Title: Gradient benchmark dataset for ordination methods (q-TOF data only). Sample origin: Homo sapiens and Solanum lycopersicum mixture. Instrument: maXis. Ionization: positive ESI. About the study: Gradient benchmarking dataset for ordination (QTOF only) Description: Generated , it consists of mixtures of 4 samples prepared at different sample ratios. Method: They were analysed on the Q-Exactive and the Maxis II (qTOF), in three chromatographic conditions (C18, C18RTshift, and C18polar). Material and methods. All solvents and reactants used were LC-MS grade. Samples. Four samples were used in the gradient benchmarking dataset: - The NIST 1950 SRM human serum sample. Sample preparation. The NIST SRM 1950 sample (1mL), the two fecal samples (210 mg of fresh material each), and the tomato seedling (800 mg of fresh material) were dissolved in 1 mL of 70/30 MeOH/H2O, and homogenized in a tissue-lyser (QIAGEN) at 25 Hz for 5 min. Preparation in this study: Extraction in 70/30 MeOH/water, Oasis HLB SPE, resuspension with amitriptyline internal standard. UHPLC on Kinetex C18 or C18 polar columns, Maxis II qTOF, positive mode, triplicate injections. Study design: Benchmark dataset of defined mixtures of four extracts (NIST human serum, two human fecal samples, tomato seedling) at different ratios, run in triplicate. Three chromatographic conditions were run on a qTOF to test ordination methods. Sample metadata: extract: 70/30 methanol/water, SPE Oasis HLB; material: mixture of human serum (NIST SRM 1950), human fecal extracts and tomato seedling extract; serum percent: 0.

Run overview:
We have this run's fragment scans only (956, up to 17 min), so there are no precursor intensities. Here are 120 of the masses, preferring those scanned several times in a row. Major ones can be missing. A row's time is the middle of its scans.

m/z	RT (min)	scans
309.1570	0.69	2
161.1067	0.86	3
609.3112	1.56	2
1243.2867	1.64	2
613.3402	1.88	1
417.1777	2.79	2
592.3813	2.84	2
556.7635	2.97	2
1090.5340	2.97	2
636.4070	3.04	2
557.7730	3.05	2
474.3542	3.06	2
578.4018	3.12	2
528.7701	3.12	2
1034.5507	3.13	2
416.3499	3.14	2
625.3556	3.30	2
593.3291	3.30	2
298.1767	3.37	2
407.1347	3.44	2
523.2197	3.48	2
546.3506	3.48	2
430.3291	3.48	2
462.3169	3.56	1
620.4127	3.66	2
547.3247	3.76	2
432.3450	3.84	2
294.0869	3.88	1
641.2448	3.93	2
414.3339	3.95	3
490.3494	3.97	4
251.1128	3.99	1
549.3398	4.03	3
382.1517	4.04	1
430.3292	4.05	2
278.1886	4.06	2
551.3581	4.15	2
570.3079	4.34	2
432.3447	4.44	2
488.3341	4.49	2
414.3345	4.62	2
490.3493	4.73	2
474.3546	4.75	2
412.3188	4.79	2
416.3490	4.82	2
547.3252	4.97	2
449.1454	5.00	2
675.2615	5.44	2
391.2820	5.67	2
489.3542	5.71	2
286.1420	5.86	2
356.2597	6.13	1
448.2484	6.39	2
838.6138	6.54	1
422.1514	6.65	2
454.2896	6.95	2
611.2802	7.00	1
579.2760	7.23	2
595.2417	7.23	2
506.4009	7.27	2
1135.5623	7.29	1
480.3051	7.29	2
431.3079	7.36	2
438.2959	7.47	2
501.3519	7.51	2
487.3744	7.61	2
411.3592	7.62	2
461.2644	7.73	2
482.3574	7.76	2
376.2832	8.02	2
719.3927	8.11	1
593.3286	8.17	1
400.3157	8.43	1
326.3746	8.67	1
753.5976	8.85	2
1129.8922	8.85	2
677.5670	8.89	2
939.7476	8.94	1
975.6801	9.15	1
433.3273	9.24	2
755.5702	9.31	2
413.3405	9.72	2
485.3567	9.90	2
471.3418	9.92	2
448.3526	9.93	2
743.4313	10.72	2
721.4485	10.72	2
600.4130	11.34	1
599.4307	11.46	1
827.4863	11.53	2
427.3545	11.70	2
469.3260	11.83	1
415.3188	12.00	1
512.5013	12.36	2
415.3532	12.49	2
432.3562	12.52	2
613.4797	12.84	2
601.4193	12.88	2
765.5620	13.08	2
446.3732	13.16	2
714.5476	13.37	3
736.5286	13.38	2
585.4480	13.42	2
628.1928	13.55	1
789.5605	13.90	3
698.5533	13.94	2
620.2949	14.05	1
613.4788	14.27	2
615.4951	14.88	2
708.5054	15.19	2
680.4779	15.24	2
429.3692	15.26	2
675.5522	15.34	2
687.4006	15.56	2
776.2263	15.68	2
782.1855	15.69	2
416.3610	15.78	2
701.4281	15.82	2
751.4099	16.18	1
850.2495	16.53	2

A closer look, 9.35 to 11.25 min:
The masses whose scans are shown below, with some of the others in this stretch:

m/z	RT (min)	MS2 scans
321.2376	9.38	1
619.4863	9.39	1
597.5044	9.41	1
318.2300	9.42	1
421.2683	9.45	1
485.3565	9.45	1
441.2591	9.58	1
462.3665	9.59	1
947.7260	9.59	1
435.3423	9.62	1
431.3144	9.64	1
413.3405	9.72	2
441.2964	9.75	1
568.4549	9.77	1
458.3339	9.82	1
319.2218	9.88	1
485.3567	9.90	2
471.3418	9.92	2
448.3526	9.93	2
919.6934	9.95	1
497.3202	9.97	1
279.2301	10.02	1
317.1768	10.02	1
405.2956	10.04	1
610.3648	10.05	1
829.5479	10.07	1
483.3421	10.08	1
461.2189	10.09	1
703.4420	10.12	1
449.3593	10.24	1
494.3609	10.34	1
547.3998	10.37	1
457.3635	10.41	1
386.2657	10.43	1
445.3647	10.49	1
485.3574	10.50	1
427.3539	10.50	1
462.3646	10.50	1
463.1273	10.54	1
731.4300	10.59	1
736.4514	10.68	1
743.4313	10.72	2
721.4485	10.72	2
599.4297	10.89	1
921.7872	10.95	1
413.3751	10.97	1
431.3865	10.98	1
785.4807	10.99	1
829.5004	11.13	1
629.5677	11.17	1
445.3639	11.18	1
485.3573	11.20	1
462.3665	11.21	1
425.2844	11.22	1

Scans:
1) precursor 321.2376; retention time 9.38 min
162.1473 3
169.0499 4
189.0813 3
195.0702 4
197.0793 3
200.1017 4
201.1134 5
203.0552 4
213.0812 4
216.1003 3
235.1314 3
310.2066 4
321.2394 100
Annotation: Ion formula C18H34NaO3+; adduct and structure open. This ion alone may not settle the call.

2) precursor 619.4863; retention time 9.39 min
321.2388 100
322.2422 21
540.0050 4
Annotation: Tentative composition C36H68NaO6+. (p = 0.82).
Peak assignments: 321.2388 C18H34NaO3+

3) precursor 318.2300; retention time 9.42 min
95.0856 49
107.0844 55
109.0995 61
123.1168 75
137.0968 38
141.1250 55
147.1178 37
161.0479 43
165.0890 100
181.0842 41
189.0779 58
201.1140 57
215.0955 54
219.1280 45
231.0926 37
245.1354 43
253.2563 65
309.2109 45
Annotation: Low-mass fragments fit 123.1168 C9H15+, 95.0856 C7H11+.

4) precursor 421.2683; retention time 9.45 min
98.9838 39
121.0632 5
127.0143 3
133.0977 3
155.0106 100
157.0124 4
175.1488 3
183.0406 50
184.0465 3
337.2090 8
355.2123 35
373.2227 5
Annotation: Ion formula C21H42O6P+; adduct and structure open. This ion alone may not settle the call. (p = 0.95).
Peak assignments: 98.9838 H4O4P+; 155.0106 C3H8O5P+; 183.0406 C5H12O5P+

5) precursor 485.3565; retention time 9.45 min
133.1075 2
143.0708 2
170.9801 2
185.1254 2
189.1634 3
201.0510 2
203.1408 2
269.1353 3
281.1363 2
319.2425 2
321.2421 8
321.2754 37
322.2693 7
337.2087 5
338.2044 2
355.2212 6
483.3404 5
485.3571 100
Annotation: Tentative composition C29H50NaO4+. This ion alone may not settle the call. (p = 0.73).
Peak assignments: 143.0708 C7H11O3+; 189.1634 C14H21+; 201.0510 C10H10NaO3+; 203.1408 C12H20NaO+; 321.2421 C20H33O3+; 321.2754 C19H38NaO2+; 485.3571 C29H50NaO4+ precursor

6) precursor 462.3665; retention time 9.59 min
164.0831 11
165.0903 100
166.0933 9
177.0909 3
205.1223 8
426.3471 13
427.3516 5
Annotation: Precursor loses 2 H2O to 426.3471. Formula candidates: C27H48N3O3+ 0.69; C25H53NO4P+ 0.17. Top candidate: [M+H]+ of C27H47N3O3. If C27H48N3O3+: fragments: 426.3471 C27H44N3O+, 205.1223 C13H17O2+, 165.0903 C10H13O2+.

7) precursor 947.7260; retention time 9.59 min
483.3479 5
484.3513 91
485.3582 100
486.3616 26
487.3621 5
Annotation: C58H100NaO8+; most likely C29H50O4 as [2M+Na]+. No structure assigned. This ion alone may not settle the call. (p = 0.78).
Peak assignments: 483.3479 C31H47O4+; 485.3582 C29H50NaO4+

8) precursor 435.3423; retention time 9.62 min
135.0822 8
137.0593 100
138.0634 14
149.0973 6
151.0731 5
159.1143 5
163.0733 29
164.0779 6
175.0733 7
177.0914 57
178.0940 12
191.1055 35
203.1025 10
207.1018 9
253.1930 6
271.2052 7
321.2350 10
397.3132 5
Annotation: Tentative composition C27H47O4+. A better scan would help confirm this. (p = 0.68).
Chance of each structure for C27H46O4 [M+H]+: [16]-Gingerol, CCCCCCCCCCCCCCCC(O)CC(=O)CCc1ccc(O)c(OC)c1 (22%); Cc1cc(O)cc2c1OC(C)(CCCC(C)CCCC(C)CCCC(CO)CO)CC2 (3%); something else (75%)
Peak assignments: 137.0593 C8H9O2+; 177.0914 C11H13O2+; 191.1055 C12H15O2+; 207.1018 C12H15O3+

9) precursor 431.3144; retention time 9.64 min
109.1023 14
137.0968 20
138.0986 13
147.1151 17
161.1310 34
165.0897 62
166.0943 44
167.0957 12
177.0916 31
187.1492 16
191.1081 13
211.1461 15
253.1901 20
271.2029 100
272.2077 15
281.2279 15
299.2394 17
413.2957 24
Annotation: Tentative composition C27H43O4+. A better scan would help confirm this. Much of the strong signal is not assigned to this ion.

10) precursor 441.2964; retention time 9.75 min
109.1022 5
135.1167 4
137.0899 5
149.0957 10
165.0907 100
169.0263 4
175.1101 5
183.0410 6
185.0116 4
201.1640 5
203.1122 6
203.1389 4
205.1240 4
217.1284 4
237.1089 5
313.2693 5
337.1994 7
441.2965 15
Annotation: Tentative composition C28H41O4+. (p = 0.55).
Peak assignments: 149.0957 C10H13O+; 165.0907 C10H13O2+; 201.1640 C15H21+; 441.2965 C28H41O4+ precursor

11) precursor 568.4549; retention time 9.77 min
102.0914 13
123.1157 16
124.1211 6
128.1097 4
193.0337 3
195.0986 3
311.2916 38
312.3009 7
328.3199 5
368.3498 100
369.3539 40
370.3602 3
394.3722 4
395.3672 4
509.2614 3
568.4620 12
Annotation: C33H62NO6+; most likely C33H61NO6 as [M+H]+. No structure assigned. A better scan would help confirm this. (p = 0.80).
Chance of each structure for C33H61NO6 [M+H]+: CCCCCCCCCCCCCCCCCC(=O)OCCN1C(C)(C)CC(OC(=O)CCC(=O)O)CC1(C)C (in silico) (16%); something else (84%)
Peak assignments: 102.0914 C5H12NO+; 123.1157 C9H15+; 328.3199 C20H42NO2+; 368.3498 C23H46NO2+; 568.4620 C33H62NO6+ precursor

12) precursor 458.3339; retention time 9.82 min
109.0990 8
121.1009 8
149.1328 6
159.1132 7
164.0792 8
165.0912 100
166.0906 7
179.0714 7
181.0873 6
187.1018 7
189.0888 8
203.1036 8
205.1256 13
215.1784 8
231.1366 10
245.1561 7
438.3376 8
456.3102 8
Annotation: Low-mass fragments fit 165.0912 C10H13O2+, 149.1328 C11H17+, 121.1009 C9H13+.

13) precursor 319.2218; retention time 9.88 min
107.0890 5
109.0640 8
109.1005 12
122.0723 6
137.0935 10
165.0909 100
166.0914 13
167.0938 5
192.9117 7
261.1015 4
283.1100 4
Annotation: Low-mass fragments fit 109.1005 C8H13+. Formula candidates: C18H32NaO3+ 0.11.

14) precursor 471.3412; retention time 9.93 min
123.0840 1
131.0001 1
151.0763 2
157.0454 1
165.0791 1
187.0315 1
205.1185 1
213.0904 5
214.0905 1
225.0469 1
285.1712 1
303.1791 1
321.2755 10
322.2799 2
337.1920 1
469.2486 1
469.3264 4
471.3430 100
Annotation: Tentative composition C28H48NaO4+. This ion alone may not settle the call.

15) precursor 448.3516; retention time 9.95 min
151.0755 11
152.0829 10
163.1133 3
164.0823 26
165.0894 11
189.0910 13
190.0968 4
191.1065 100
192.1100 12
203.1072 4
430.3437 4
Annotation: Low-mass fragments fit 151.0755 C9H11O2+. Formula candidates: C24H51NO4P+ 0.57; C26H46N3O3+ 0.11. Top candidate: [M+H]+ of C24H50NO4P.

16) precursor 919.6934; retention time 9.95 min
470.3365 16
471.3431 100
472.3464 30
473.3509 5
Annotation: Tentative composition C56H96NaO8+. (p = 0.79).
Peak assignments: 471.3431 C28H48NaO4+

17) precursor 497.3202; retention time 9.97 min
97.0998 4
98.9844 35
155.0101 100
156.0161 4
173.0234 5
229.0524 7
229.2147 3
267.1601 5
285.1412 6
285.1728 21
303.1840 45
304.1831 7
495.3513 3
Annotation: Tentatively the lipid LPG O-18:1 (C24H49O8P, [M+H]+). (p = 0.59).
Peak assignments: 98.9844 H4O4P+; 155.0101 C3H8O5P+

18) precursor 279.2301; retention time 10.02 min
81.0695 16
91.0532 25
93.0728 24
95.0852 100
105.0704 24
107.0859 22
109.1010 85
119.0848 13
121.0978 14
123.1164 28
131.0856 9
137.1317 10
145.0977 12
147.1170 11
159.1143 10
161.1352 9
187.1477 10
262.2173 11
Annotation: Likely the lipid FA 18:3 (C18H30O2, [M+H]+). (p = 0.80).
Peak assignments: 81.0695 C6H9+; 91.0532 C7H7+; 95.0852 C7H11+; 105.0704 C8H9+; 107.0859 C8H11+; 109.1010 C8H13+; 119.0848 C9H11+; 123.1164 C9H15+; 131.0856 C10H11+; 137.1317 C10H17+; 147.1170 C11H15+

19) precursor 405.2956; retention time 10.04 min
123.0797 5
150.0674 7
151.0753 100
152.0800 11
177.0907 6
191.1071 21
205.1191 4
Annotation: [M+H]+ of C25H40O4; a weak lead is 11'-Carboxy-gamma-chromanol, Cc1c(O)cc2c(c1C)OC(C)(CCCC(C)CCCC(C)CCC(=O)O)CC2 or something close to it. (p = 0.52).
Chance of each structure for C25H40O4 [M+H]+: 11'-Carboxy-gamma-chromanol, Cc1c(O)cc2c(c1C)OC(C)(CCCC(C)CCCC(C)CCC(=O)O)CC2 (46%); something else (54%)
Peak assignments: 123.0797 C8H11O+; 151.0753 C9H11O2+; 177.0907 C11H13O2+; 191.1071 C12H15O2+

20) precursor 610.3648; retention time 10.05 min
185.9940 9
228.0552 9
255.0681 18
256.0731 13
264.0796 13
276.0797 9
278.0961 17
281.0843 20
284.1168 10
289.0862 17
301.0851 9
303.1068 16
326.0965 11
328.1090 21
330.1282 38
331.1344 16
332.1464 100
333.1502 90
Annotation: Formula candidates: C31H52N3O9+ 0.09.

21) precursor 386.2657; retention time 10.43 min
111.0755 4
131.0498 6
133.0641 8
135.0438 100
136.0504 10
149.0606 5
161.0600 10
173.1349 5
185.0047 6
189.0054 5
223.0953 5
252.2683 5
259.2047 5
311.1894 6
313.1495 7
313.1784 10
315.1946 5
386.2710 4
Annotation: Ion formula C24H36NO3+; adduct and structure open. (p = 0.99).
Peak assignments: 131.0498 C9H7O+; 133.0641 C9H9O+; 135.0438 C8H7O2+; 161.0600 C10H9O2+; 259.2047 C18H27O+; 313.1784 C20H25O3+ loss of C4H11N; 315.1946 C20H27O3+ loss of C4H9N; 386.2710 C24H36NO3+ precursor

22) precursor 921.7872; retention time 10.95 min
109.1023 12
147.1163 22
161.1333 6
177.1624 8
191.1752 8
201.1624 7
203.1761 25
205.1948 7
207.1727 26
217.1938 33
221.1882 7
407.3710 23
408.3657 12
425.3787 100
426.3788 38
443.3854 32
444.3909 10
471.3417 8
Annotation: C30H52O3, [2M+H]+: Protopanaxadiol or an isomer (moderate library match). CC(C)=CCCC(C)(O)C1CCC2(C)C1C(O)CC1C3(C)CCC(O)C(C)(C)C3CCC12C.
Peak assignments: 147.1163 C11H15+; 205.1948 C15H25+; 217.1938 C16H25+; 425.3787 C30H49O+; 443.3854 C30H51O2+

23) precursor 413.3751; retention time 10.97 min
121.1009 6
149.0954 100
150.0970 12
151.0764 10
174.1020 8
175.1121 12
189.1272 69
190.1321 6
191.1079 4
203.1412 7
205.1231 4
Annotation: Ion formula C29H49O+; adduct and structure open. This ion alone may not settle the call. (p = 0.92).
Peak assignments: 121.1009 C9H13+; 149.0954 C10H13O+; 175.1121 C12H15O+; 189.1272 C13H17O+

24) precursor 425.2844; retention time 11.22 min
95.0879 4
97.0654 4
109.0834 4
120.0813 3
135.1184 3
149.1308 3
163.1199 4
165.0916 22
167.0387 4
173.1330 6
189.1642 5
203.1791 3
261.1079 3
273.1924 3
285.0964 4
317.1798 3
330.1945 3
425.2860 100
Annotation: Low-mass fragments fit 173.1330 C13H17+, 120.0813 C8H10N+.

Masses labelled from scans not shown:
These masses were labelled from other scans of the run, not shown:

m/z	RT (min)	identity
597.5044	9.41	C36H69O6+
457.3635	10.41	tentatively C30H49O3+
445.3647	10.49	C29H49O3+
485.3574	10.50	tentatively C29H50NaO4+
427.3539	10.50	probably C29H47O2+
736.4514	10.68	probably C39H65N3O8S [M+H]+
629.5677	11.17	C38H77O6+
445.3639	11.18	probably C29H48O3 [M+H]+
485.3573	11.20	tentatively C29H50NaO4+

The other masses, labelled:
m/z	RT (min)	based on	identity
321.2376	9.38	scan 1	probably C18H34NaO3+
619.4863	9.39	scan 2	tentatively C36H68NaO6+
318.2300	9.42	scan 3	not assigned
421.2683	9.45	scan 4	probably C21H42O6P+
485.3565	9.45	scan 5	tentatively C29H50NaO4+
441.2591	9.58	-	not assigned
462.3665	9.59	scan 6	not assigned
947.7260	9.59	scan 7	probably C29H50O4 [2M+Na]+
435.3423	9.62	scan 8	tentatively C27H47O4+
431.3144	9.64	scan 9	tentatively C27H43O4+ (the spectrum may be mixed)
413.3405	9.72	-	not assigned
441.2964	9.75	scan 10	tentatively C28H41O4+
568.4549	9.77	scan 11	probably C33H61NO6 [M+H]+
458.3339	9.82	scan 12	not assigned
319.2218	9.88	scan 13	not assigned
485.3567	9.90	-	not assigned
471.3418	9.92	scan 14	tentatively C28H48NaO4+
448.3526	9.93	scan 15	not assigned
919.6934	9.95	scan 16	tentatively C56H96NaO8+
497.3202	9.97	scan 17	tentatively LPG O-18:1, C24H49O8P [M+H]+
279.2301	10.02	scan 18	likely FA 18:3, C18H30O2 [M+H]+
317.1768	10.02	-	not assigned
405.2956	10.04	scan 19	tentatively 11'-Carboxy-gamma-chromanol or an isomer, C25H40O4 [M+H]+
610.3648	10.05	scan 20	not assigned
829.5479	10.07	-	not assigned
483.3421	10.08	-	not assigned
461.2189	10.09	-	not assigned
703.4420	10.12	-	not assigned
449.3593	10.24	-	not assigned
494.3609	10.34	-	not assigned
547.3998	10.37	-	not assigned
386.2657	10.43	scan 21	C24H36NO3+
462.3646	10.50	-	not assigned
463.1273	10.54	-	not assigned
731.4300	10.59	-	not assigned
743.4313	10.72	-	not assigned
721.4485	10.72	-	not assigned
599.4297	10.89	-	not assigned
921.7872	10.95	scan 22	tentatively Protopanaxadiol or an isomer, C30H52O3 [2M+H]+
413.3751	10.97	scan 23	probably C29H49O+
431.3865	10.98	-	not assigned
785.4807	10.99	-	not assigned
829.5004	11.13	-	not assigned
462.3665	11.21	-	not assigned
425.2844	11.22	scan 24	not assigned